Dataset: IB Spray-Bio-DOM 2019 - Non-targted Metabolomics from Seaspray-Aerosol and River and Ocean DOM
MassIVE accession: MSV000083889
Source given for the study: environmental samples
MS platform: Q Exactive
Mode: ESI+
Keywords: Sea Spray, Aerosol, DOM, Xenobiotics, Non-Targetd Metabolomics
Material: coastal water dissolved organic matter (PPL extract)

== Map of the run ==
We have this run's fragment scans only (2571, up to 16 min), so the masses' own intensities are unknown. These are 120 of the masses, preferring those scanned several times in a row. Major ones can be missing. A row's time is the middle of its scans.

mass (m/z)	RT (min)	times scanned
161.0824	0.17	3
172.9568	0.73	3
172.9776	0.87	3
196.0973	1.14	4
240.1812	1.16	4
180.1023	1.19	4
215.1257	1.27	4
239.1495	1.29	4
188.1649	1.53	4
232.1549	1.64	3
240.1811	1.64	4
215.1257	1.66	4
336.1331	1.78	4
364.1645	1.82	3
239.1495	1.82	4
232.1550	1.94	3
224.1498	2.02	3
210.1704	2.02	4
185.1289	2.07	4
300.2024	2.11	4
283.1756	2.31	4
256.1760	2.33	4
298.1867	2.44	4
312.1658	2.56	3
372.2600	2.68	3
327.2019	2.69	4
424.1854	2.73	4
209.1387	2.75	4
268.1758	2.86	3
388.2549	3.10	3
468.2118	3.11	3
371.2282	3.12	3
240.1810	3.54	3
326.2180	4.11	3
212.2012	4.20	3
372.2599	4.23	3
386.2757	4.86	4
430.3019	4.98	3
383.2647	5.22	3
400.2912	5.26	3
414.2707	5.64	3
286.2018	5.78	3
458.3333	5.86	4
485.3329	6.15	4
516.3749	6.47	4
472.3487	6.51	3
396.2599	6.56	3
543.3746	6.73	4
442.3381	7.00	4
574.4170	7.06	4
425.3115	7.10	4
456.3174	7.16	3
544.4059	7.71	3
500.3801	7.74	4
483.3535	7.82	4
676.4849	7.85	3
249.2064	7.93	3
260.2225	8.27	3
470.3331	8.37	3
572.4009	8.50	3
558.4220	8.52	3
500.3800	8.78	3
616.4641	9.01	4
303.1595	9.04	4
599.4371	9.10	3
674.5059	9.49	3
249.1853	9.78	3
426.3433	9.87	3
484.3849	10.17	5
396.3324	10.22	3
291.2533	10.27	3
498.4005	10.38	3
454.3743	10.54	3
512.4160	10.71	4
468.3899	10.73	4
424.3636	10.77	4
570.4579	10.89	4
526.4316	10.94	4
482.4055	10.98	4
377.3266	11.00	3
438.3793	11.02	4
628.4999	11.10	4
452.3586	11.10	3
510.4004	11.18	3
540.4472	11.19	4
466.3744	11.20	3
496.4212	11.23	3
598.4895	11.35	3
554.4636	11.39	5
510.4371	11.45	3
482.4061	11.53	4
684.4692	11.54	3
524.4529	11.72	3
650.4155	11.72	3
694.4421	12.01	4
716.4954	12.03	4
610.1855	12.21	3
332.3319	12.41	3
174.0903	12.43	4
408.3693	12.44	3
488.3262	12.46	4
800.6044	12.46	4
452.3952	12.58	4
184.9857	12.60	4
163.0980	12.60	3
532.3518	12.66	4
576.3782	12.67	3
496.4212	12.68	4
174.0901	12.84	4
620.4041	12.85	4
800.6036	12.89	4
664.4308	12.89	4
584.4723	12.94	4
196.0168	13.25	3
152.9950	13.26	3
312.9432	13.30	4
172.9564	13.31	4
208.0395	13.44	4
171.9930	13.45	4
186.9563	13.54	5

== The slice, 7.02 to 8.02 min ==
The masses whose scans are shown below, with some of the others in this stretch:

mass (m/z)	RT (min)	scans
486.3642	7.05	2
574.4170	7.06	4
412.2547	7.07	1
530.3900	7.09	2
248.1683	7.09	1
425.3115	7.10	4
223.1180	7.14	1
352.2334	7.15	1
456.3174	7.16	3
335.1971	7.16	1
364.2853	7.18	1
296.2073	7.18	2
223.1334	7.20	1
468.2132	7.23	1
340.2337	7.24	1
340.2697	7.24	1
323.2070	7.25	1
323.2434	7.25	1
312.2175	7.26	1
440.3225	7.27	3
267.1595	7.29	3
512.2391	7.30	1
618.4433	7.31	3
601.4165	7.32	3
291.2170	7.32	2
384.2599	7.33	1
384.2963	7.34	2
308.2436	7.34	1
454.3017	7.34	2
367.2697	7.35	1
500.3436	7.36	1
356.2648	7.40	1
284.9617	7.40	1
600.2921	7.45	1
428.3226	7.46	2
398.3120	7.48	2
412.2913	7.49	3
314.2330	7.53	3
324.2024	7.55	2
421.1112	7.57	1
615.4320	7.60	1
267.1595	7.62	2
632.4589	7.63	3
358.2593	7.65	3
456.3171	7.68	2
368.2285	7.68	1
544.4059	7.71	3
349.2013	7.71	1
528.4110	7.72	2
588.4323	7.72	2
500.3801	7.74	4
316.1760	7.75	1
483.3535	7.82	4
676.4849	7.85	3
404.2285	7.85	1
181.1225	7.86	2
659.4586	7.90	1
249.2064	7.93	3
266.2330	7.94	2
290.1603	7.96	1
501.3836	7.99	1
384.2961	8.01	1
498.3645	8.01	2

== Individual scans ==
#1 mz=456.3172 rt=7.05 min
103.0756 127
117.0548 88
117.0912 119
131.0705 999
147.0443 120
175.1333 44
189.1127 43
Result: C21H46NO9+; most likely C21H42O9 as [M+NH4]+. No structure assigned.
Peak formulas, by exact mass: m/z 189.1127 C9H17O4+; m/z 175.1333 C9H19O3+; m/z 147.0443 C9H7O2+; m/z 131.0705 C6H11O3+; m/z 117.0912 C6H13O2+; m/z 117.0548 C5H9O3+; m/z 103.0756 C5H11O2+
Ranked candidates for C21H42O9 [M+NH4]+: 16% CC(O)COC(C)COC(C)COC(C)COC(C)COC(C)COC(C)C(=O)O (in silico); 6% CC(O)COC(C)COC(C)COC(C)COC(C)COC(C)COCCC(=O)O; 78% something else

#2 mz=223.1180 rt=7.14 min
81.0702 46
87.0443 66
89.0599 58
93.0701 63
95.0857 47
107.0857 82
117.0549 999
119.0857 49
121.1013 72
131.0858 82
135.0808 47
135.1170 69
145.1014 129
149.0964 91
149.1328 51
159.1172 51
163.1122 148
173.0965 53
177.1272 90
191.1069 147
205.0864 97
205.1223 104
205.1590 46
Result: C9H19O6+; most likely C9H18O6 as [M+H]+. No structure assigned.
Peak formulas, by exact mass: m/z 117.0549 C5H9O3+; m/z 107.0857 C8H11+; m/z 95.0857 C7H11+; m/z 93.0701 C7H9+; m/z 89.0599 C4H9O2+; m/z 87.0443 C4H7O2+; m/z 81.0702 C6H9+
Ranked candidates for C9H18O6 [M+H]+: 10% 2-[2-(2-hydroxyethoxy)ethoxy]ethyl 2-methoxyacetate, COCC(=O)OCCOCCOCCO; 4% methyl 2-[2-[2-(2-hydroxyethoxy)ethoxy]ethoxy]acetate, COC(=O)COCCOCCOCCO; 86% something else

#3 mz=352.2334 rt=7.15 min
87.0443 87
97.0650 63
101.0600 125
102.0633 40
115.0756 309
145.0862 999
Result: C16H34NO7+; most likely C16H30O7 as [M+NH4]+. No structure assigned.
Peak formulas, by exact mass: m/z 145.0862 C7H13O3+; m/z 115.0756 C6H11O2+; m/z 101.0600 C5H9O2+; m/z 97.0650 C6H9O+; m/z 87.0443 C4H7O2+

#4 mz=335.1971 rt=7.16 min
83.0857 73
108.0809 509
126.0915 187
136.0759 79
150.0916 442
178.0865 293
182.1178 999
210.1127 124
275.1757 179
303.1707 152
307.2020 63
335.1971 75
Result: The ion is C18H27N2O4+.
Peak formulas, by exact mass: m/z 335.1971 precursor; m/z 307.2020 C17H27N2O3+ loss of CO; m/z 303.1707 C17H23N2O3+ loss of CH4O; m/z 275.1757 C16H23N2O2+ loss of C2H4O2; m/z 210.1127 C11H16NO3+; m/z 182.1178 C10H16NO2+; m/z 178.0865 C10H12NO2+; m/z 150.0916 C9H12NO+; m/z 136.0759 C8H10NO+; m/z 126.0915 C7H12NO+; m/z 108.0809 C7H10N+; m/z 83.0857 C6H11+

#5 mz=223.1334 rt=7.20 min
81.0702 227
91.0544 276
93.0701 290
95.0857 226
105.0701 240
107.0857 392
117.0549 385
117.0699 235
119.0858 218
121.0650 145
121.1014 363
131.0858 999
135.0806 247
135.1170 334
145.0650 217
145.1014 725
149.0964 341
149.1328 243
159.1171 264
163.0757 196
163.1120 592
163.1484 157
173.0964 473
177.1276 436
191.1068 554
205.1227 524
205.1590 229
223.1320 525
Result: The ion is C13H19O3+.
Peak formulas, by exact mass: m/z 223.1320 precursor; m/z 205.1227 C13H17O2+ loss of H2O; m/z 191.1068 C12H15O2+ loss of CH4O; m/z 177.1276 C12H17O+ loss of CH2O2; m/z 173.0964 C12H13O+; m/z 163.1120 C11H15O+ loss of C2H4O2; m/z 163.0757 C10H11O2+ loss of C3H8O; m/z 159.1171 C12H15+ loss of CH2O2 + H2O; m/z 149.1328 C11H17+ loss of C2H2O3; m/z 149.0964 C10H13O+ loss of C3H6O2; m/z 145.1014 C11H13+ loss of C2H6O3; m/z 145.0650 C10H9O+; m/z 135.1170 C10H15+ loss of C3H4O3; m/z 135.0806 C9H11O+ loss of C4H8O2; m/z 131.0858 C10H11+ loss of C3H8O3; m/z 121.1014 C9H13+; m/z 121.0650 C8H9O+; m/z 119.0858 C9H11+; m/z 117.0699 C9H9+; m/z 117.0549 C5H9O3+; m/z 107.0857 C8H11+; m/z 105.0701 C8H9+; m/z 95.0857 C7H11+; m/z 93.0701 C7H9+; m/z 91.0544 C7H7+; m/z 81.0702 C6H9+

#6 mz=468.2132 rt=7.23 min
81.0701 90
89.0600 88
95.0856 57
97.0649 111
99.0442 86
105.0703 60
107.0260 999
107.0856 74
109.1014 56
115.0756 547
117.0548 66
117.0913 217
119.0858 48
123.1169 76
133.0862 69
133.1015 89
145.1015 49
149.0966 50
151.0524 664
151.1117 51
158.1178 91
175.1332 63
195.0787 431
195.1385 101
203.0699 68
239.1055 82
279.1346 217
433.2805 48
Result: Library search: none. Formula: undetermined. Low-mass fragments fit 158.1178 C8H16NO2+, 151.1117 C10H15O+, 149.0966 C10H13O+, 123.1169 C9H15+, 117.0913 C6H13O2+, 117.0548 C5H9O3+, 115.0756 C6H11O2+, 109.1014 C8H13+, 107.0856 C8H11+, 105.0703 C8H9+, 99.0442 C5H7O2+, 97.0649 C6H9O+, 95.0856 C7H11+, 89.0600 C4H9O2+, 81.0701 C6H9+.

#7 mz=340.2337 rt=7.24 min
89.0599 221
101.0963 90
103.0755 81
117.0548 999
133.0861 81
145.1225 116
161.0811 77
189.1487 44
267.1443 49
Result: [M+NH4]+ of C15H30O7, probably CCCCOCCOCCOCCOCCOCC(=O)OC.
Peak formulas, by exact mass: m/z 267.1443 C11H23O7+ loss of C4H11N; m/z 189.1487 C10H21O3+; m/z 161.0811 C7H13O4+; m/z 145.1225 C8H17O2+; m/z 117.0548 C5H9O3+; m/z 103.0755 C5H11O2+; m/z 101.0963 C6H13O+; m/z 89.0599 C4H9O2+
Ranked candidates for C15H30O7 [M+NH4]+: 73% CCCCOCCOCCOCCOCCOCC(=O)OC; 27% something else

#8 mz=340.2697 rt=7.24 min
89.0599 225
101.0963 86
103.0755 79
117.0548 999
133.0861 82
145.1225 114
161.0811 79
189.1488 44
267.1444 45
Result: C16H38NO6+; most likely C16H34O6 as [M+NH4]+. No structure assigned.
Peak formulas, by exact mass: m/z 161.0811 C7H13O4+; m/z 145.1225 C8H17O2+; m/z 117.0548 C5H9O3+; m/z 103.0755 C5H11O2+; m/z 101.0963 C6H13O+; m/z 89.0599 C4H9O2+

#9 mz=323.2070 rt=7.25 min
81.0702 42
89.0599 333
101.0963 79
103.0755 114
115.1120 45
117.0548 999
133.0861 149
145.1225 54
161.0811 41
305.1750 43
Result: Comes out with scan 7, and together they fit one molecule, C15H30O7, as [M+NH4]+ there and [M+H]+ here. The ion is then C15H31O7+.
Peak formulas, by exact mass: m/z 161.0811 C7H13O4+; m/z 145.1225 C8H17O2+; m/z 117.0548 C5H9O3+; m/z 115.1120 C7H15O+; m/z 103.0755 C5H11O2+; m/z 101.0963 C6H13O+; m/z 89.0599 C4H9O2+; m/z 81.0702 C6H9+
Ranked candidates for C15H30O7 [M+H]+: 47% CCCCOCCOCCOCCOCCOCC(=O)OC; 3% CCCCOCCOCCOCCOCCOCCC(=O)O; 50% something else

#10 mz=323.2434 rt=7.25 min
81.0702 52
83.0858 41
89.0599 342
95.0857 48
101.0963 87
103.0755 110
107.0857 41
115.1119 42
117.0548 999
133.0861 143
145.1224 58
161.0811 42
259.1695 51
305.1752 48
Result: Elutes with scan 8, and the two masses fit one molecule, C16H34O6, as [M+NH4]+ there and [M+H]+ here. The ion is then C16H35O6+.
Peak formulas, by exact mass: m/z 161.0811 C7H13O4+; m/z 145.1224 C8H17O2+; m/z 117.0548 C5H9O3+; m/z 115.1119 C7H15O+; m/z 107.0857 C8H11+; m/z 103.0755 C5H11O2+; m/z 101.0963 C6H13O+; m/z 95.0857 C7H11+; m/z 89.0599 C4H9O2+; m/z 83.0858 C6H11+; m/z 81.0702 C6H9+
Ranked candidates for C16H34O6 [M+H]+: 18% CCCCCOCCOCCOCCOCCOCCOC; 82% something else

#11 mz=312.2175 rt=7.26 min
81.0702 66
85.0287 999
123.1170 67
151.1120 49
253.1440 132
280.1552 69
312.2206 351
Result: [M+H]+ of CAR 10:2, C17H29NO4 (rule-based lipid annotation).
Peak formulas, by exact mass: m/z 312.2206 precursor; m/z 253.1440 C14H21O4+ loss of C3H9N; m/z 151.1120 C10H15O+; m/z 123.1170 C9H15+; m/z 85.0287 C4H5O2+; m/z 81.0702 C6H9+

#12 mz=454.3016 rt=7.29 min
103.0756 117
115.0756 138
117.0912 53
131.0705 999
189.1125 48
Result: Ion formula probably C21H44NO9+.
Peak formulas, by exact mass: m/z 189.1125 C9H17O4+; m/z 131.0705 C6H11O3+; m/z 117.0912 C6H13O2+; m/z 115.0756 C6H11O2+; m/z 103.0756 C5H11O2+

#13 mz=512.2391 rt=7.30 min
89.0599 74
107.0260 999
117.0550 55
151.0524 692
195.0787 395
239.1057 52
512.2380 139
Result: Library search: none. Formula: undetermined. Low-mass fragments fit 117.0550 C5H9O3+, 89.0599 C4H9O2+.

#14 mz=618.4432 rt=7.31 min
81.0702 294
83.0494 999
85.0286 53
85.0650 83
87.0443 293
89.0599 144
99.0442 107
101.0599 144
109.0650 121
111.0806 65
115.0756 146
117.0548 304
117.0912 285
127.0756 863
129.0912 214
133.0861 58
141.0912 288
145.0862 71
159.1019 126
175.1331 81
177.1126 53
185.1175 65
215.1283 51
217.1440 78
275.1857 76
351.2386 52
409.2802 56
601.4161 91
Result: C29H64NO12+; most likely C29H60O12 as [M+NH4]+. No structure assigned.
Peak formulas, by exact mass: m/z 601.4161 C29H61O12+ loss of NH3; m/z 275.1857 C14H27O5+; m/z 217.1440 C11H21O4+; m/z 215.1283 C11H19O4+; m/z 185.1175 C10H17O3+; m/z 177.1126 C8H17O4+; m/z 175.1331 C9H19O3+; m/z 159.1019 C8H15O3+; m/z 145.0862 C7H13O3+; m/z 141.0912 C8H13O2+; m/z 129.0912 C7H13O2+; m/z 127.0756 C7H11O2+; m/z 117.0912 C6H13O2+; m/z 117.0548 C5H9O3+; m/z 115.0756 C6H11O2+; m/z 111.0806 C7H11O+; m/z 109.0650 C7H9O+; m/z 101.0599 C5H9O2+; m/z 99.0442 C5H7O2+; m/z 89.0599 C4H9O2+; m/z 87.0443 C4H7O2+; m/z 85.0650 C5H9O+; m/z 85.0286 C4H5O2+; m/z 83.0494 C5H7O+; m/z 81.0702 C6H9+

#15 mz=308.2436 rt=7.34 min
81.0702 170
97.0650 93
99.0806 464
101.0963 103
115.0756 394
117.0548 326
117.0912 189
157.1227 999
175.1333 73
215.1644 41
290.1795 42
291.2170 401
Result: C15H34NO5+; most likely C15H30O5 as [M+NH4]+. No structure assigned.
Peak formulas, by exact mass: m/z 291.2170 C15H31O5+ loss of NH3; m/z 215.1644 C12H23O3+; m/z 175.1333 C9H19O3+; m/z 157.1227 C9H17O2+; m/z 117.0912 C6H13O2+; m/z 117.0548 C5H9O3+; m/z 115.0756 C6H11O2+; m/z 101.0963 C6H13O+; m/z 99.0806 C6H11O+; m/z 97.0650 C6H9O+; m/z 81.0702 C6H9+

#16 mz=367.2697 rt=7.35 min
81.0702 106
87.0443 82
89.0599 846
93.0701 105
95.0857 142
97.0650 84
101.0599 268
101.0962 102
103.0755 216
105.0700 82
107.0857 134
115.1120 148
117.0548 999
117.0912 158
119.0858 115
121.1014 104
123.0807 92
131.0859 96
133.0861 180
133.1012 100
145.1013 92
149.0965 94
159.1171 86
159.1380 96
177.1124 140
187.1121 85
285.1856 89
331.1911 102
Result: C18H39O7+; most likely C18H38O7 as [M+H]+. No structure assigned.
Peak formulas, by exact mass: m/z 187.1121 C13H15O+; m/z 177.1124 C8H17O4+; m/z 159.1380 C9H19O2+; m/z 159.1171 C12H15+; m/z 149.0965 C10H13O+; m/z 145.1013 C11H13+; m/z 131.0859 C10H11+; m/z 123.0807 C8H11O+; m/z 121.1014 C9H13+; m/z 119.0858 C9H11+; m/z 117.0912 C6H13O2+; m/z 117.0548 C5H9O3+; m/z 115.1120 C7H15O+; m/z 107.0857 C8H11+; m/z 105.0700 C8H9+; m/z 103.0755 C5H11O2+; m/z 101.0962 C6H13O+; m/z 101.0599 C5H9O2+; m/z 97.0650 C6H9O+; m/z 95.0857 C7H11+; m/z 93.0701 C7H9+; m/z 89.0599 C4H9O2+; m/z 87.0443 C4H7O2+; m/z 81.0702 C6H9+

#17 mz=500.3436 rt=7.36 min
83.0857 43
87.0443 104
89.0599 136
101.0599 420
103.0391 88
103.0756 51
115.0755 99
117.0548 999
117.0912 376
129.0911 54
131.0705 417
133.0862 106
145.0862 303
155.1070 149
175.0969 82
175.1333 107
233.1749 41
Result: C23H50NO10+; most likely C23H46O10 as [M+NH4]+. No structure assigned.
Peak formulas, by exact mass: m/z 233.1749 C12H25O4+; m/z 175.1333 C9H19O3+; m/z 175.0969 C8H15O4+; m/z 155.1070 C9H15O2+; m/z 145.0862 C7H13O3+; m/z 131.0705 C6H11O3+; m/z 129.0911 C7H13O2+; m/z 117.0912 C6H13O2+; m/z 117.0548 C5H9O3+; m/z 115.0755 C6H11O2+; m/z 103.0756 C5H11O2+; m/z 103.0391 C4H7O3+; m/z 101.0599 C5H9O2+; m/z 89.0599 C4H9O2+; m/z 87.0443 C4H7O2+; m/z 83.0857 C6H11+

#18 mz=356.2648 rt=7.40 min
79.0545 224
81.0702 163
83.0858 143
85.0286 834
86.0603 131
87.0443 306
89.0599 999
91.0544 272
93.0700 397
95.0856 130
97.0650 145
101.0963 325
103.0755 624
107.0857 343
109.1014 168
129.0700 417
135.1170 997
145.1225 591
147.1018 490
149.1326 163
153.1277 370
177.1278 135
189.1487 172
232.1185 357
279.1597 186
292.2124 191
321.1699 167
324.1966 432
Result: The ion is C16H38NO7+. Another ion of the same compound would help confirm this.
Peak formulas, by exact mass: m/z 292.2124 C14H30NO5+; m/z 189.1487 C10H21O3+; m/z 177.1278 C12H17O+; m/z 153.1277 C10H17O+; m/z 149.1326 C11H17+; m/z 147.1018 C7H15O3+; m/z 145.1225 C8H17O2+; m/z 135.1170 C10H15+; m/z 129.0700 C10H9+; m/z 109.1014 C8H13+; m/z 107.0857 C8H11+; m/z 103.0755 C5H11O2+; m/z 101.0963 C6H13O+; m/z 97.0650 C6H9O+; m/z 95.0856 C7H11+; m/z 93.0700 C7H9+; m/z 91.0544 C7H7+; m/z 89.0599 C4H9O2+; m/z 87.0443 C4H7O2+; m/z 86.0603 C4H8NO+; m/z 85.0286 C4H5O2+; m/z 83.0858 C6H11+; m/z 81.0702 C6H9+; m/z 79.0545 C6H7+

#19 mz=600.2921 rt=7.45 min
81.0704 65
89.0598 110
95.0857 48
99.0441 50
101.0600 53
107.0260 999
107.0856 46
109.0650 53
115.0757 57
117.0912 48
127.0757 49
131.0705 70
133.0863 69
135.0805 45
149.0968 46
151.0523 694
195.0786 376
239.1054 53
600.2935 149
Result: Ion formula probably C31H42N3O9+. This spectrum alone may not be enough to confirm it. Some main peaks are unassigned, so the spectrum may be mixed.

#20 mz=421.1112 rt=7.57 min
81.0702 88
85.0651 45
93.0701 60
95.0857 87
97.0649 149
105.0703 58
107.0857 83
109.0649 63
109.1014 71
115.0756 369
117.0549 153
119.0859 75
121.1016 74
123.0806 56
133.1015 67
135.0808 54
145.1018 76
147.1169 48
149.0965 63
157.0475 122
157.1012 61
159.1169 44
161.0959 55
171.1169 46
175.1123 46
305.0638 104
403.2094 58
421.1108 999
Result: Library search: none. Tentative formulas, best first: C18H22NaO10+, score 0.44; C24H21O5S+, score 0.33. Low-mass fragments fit 171.1169 C13H15+, 161.0959 C11H13O+, 159.1169 C12H15+, 157.1012 C12H13+, 149.0965 C10H13O+, 147.1169 C11H15+, 145.1018 C11H13+, 135.0808 C9H11O+, 123.0806 C8H11O+, 121.1016 C9H13+, 119.0859 C9H11+, 117.0549 C5H9O3+, 115.0756 C6H11O2+, 109.1014 C8H13+, 109.0649 C7H9O+, 107.0857 C8H11+, 105.0703 C8H9+, 97.0649 C6H9O+, 95.0857 C7H11+, 93.0701 C7H9+, 85.0651 C5H9O+, 81.0702 C6H9+.

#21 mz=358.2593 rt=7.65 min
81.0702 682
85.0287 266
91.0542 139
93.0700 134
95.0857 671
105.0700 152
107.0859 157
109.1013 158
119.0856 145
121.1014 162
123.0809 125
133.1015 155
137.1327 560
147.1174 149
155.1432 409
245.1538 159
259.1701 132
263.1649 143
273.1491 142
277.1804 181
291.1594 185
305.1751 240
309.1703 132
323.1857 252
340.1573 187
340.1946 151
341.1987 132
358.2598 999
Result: Ion formula probably C19H36NO5+.
Peak formulas, by exact mass: m/z 358.2598 precursor; m/z 277.1804 C17H25O3+; m/z 263.1649 C16H23O3+; m/z 259.1701 C17H23O2+; m/z 245.1538 C16H21O2+; m/z 155.1432 C10H19O+; m/z 147.1174 C11H15+; m/z 137.1327 C10H17+; m/z 123.0809 C8H11O+; m/z 121.1014 C9H13+; m/z 119.0856 C9H11+; m/z 109.1013 C8H13+; m/z 107.0859 C8H11+; m/z 105.0700 C8H9+; m/z 95.0857 C7H11+; m/z 93.0700 C7H9+; m/z 91.0542 C7H7+; m/z 85.0287 C4H5O2+; m/z 81.0702 C6H9+

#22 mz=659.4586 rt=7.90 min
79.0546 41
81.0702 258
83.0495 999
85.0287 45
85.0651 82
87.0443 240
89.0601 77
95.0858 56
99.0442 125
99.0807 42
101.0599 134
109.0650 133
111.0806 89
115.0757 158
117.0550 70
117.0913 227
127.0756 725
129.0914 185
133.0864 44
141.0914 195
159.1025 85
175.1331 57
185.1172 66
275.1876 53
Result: Ion formula probably C32H67O13+.
Peak formulas, by exact mass: m/z 185.1172 C10H17O3+; m/z 175.1331 C9H19O3+; m/z 159.1025 C8H15O3+; m/z 141.0914 C8H13O2+; m/z 129.0914 C7H13O2+; m/z 127.0756 C7H11O2+; m/z 117.0913 C6H13O2+; m/z 117.0550 C5H9O3+; m/z 115.0757 C6H11O2+; m/z 111.0806 C7H11O+; m/z 109.0650 C7H9O+; m/z 101.0599 C5H9O2+; m/z 99.0807 C6H11O+; m/z 99.0442 C5H7O2+; m/z 95.0858 C7H11+; m/z 89.0601 C4H9O2+; m/z 87.0443 C4H7O2+; m/z 85.0651 C5H9O+; m/z 85.0287 C4H5O2+; m/z 83.0495 C5H7O+; m/z 81.0702 C6H9+; m/z 79.0546 C6H7+

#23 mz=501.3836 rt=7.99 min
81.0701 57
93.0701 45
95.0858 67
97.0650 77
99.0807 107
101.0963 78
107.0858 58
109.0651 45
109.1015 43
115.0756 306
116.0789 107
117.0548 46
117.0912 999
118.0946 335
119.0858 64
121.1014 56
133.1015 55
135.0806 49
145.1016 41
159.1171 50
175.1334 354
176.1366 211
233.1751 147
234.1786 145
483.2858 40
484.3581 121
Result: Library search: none. Formula: undetermined. Precursor loses NH3 to 484.3581. Low-mass fragments fit 121.1014 C9H13+, 119.0858 C9H11+, 117.0912 C6H13O2+, 115.0756 C6H11O2+, 107.0858 C8H11+, 101.0963 C6H13O+, 99.0807 C6H11O+, 97.0650 C6H9O+, 95.0858 C7H11+, 81.0701 C6H9+.

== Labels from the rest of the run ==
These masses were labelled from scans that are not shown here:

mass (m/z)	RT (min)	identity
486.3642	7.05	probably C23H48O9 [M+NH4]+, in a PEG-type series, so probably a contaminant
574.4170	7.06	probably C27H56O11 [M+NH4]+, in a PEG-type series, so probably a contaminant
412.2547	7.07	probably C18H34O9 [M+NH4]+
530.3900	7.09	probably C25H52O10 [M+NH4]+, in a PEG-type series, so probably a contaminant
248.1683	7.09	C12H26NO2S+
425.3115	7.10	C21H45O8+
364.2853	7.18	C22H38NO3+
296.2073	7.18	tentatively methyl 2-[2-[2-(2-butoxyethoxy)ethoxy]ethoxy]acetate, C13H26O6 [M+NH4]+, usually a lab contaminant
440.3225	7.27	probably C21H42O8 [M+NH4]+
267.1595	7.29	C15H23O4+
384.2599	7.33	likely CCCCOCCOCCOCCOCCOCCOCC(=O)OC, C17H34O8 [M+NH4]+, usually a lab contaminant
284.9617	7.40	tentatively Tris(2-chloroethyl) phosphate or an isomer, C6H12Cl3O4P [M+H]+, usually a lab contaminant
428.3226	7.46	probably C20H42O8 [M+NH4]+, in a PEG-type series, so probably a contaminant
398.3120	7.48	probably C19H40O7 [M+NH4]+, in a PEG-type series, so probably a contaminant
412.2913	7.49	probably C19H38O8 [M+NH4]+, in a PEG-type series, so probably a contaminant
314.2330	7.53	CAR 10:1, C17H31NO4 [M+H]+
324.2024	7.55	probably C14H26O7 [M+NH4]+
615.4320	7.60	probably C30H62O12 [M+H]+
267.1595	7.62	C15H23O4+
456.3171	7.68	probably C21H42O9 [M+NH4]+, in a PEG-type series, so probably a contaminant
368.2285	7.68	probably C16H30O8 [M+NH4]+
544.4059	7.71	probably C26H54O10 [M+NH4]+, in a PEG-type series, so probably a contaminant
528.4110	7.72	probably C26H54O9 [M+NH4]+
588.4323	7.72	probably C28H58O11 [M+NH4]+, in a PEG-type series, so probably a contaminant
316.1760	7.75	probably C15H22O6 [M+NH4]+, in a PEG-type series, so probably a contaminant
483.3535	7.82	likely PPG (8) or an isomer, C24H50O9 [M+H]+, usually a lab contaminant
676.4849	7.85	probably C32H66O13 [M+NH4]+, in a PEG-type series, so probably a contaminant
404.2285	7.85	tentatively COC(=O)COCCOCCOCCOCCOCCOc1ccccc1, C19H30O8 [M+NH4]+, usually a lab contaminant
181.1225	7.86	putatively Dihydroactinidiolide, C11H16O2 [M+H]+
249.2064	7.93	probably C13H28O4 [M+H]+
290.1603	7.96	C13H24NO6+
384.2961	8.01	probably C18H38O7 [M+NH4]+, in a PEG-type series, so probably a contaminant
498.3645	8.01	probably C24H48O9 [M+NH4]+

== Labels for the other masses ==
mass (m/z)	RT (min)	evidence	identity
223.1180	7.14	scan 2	probably C9H18O6 [M+H]+
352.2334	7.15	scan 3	probably C16H30O7 [M+NH4]+
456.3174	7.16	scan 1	probably C21H42O9 [M+NH4]+, in a PEG-type series, so probably a contaminant
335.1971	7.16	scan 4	C18H27N2O4+
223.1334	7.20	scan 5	C13H19O3+
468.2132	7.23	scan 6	unknown
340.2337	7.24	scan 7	likely CCCCOCCOCCOCCOCCOCC(=O)OC, C15H30O7 [M+NH4]+, usually a lab contaminant
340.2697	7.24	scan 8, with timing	probably [M+NH4]+ of the molecule that gives 323.2434 (C16H34O6)
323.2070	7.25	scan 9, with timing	probably [M+H]+ of the molecule that gives 340.2337 (likely CCCCOCCOCCOCCOCCOCC(=O)OC), usually a lab contaminant
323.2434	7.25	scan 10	probably C16H34O6 [M+H]+
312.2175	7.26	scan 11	CAR 10:2, C17H29NO4 [M+H]+
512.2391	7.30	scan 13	unknown
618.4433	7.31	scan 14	probably C29H60O12 [M+NH4]+, in a PEG-type series, so probably a contaminant
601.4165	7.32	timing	probably [M+H]+ of the molecule that gives 618.4433 (C29H60O12), in a PEG-type series, so probably a contaminant
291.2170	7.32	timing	probably [M+H]+ of the molecule that gives 308.2436 (C15H30O5)
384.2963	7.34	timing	probably [M+NH4]+ of the molecule that gives 367.2697 (C18H38O7)
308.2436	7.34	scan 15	probably C15H30O5 [M+NH4]+
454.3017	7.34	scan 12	tentatively C21H44NO9+
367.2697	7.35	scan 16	probably C18H38O7 [M+H]+
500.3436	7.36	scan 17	probably C23H46O10 [M+NH4]+, in a PEG-type series, so probably a contaminant
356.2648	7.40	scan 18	probably C16H38NO7+
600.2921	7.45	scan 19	tentatively C31H42N3O9+ (the spectrum may be mixed)
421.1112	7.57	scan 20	unknown
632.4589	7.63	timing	probably [M+NH4]+ of the molecule that gives 615.4320 (C30H62O12)
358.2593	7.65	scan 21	tentatively C19H36NO5+
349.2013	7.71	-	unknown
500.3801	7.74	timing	probably [M+NH4]+ of the molecule that gives 483.3535 (likely PPG (8) or an isomer), usually a lab contaminant
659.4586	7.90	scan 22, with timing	probably [M+H]+ of the molecule that gives 676.4849 (C32H66O13), in a PEG-type series, so probably a contaminant
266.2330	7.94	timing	probably [M+NH4]+ of the molecule that gives 249.2064 (C13H28O4)
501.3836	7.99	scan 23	unknown

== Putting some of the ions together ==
- At 7.24 min, 2 masses probably come from one molecule, likely CCCCOCCOCCOCCOCCOCC(=O)OC (C15H30O7), usually a lab contaminant: 340.2337 [M+NH4]+ and 323.2070 [M+H]+.
- At 7.25 min, 2 masses probably come from one molecule, C16H34O6: 323.2434 [M+H]+ and 340.2697 [M+NH4]+.
- At 7.31 min, 2 masses probably come from one molecule, C29H60O12, in a PEG-type series, so probably a contaminant: 618.4433 [M+NH4]+ and 601.4165 [M+H]+.
- At 7.34 min, 2 masses probably come from one molecule, C15H30O5: 308.2436 [M+NH4]+ and 291.2170 [M+H]+.
- At 7.35 min, 2 masses probably come from one molecule, C18H38O7: 367.2697 [M+H]+ and 384.2963 [M+NH4]+.
- At 7.60 min, 2 masses probably come from one molecule, C30H62O12: 615.4320 [M+H]+ and 632.4589 [M+NH4]+.
- At 7.82 min, 2 masses probably come from one molecule, likely PPG (8) or an isomer (C24H50O9), usually a lab contaminant: 483.3535 [M+H]+ and 500.3801 [M+NH4]+.
- At 7.85 min, 2 masses probably come from one molecule, C32H66O13, in a PEG-type series, so probably a contaminant: 676.4849 [M+NH4]+ and 659.4586 [M+H]+.
- At 7.93 min, 2 masses probably come from one molecule, C13H28O4: 249.2064 [M+H]+ and 266.2330 [M+NH4]+.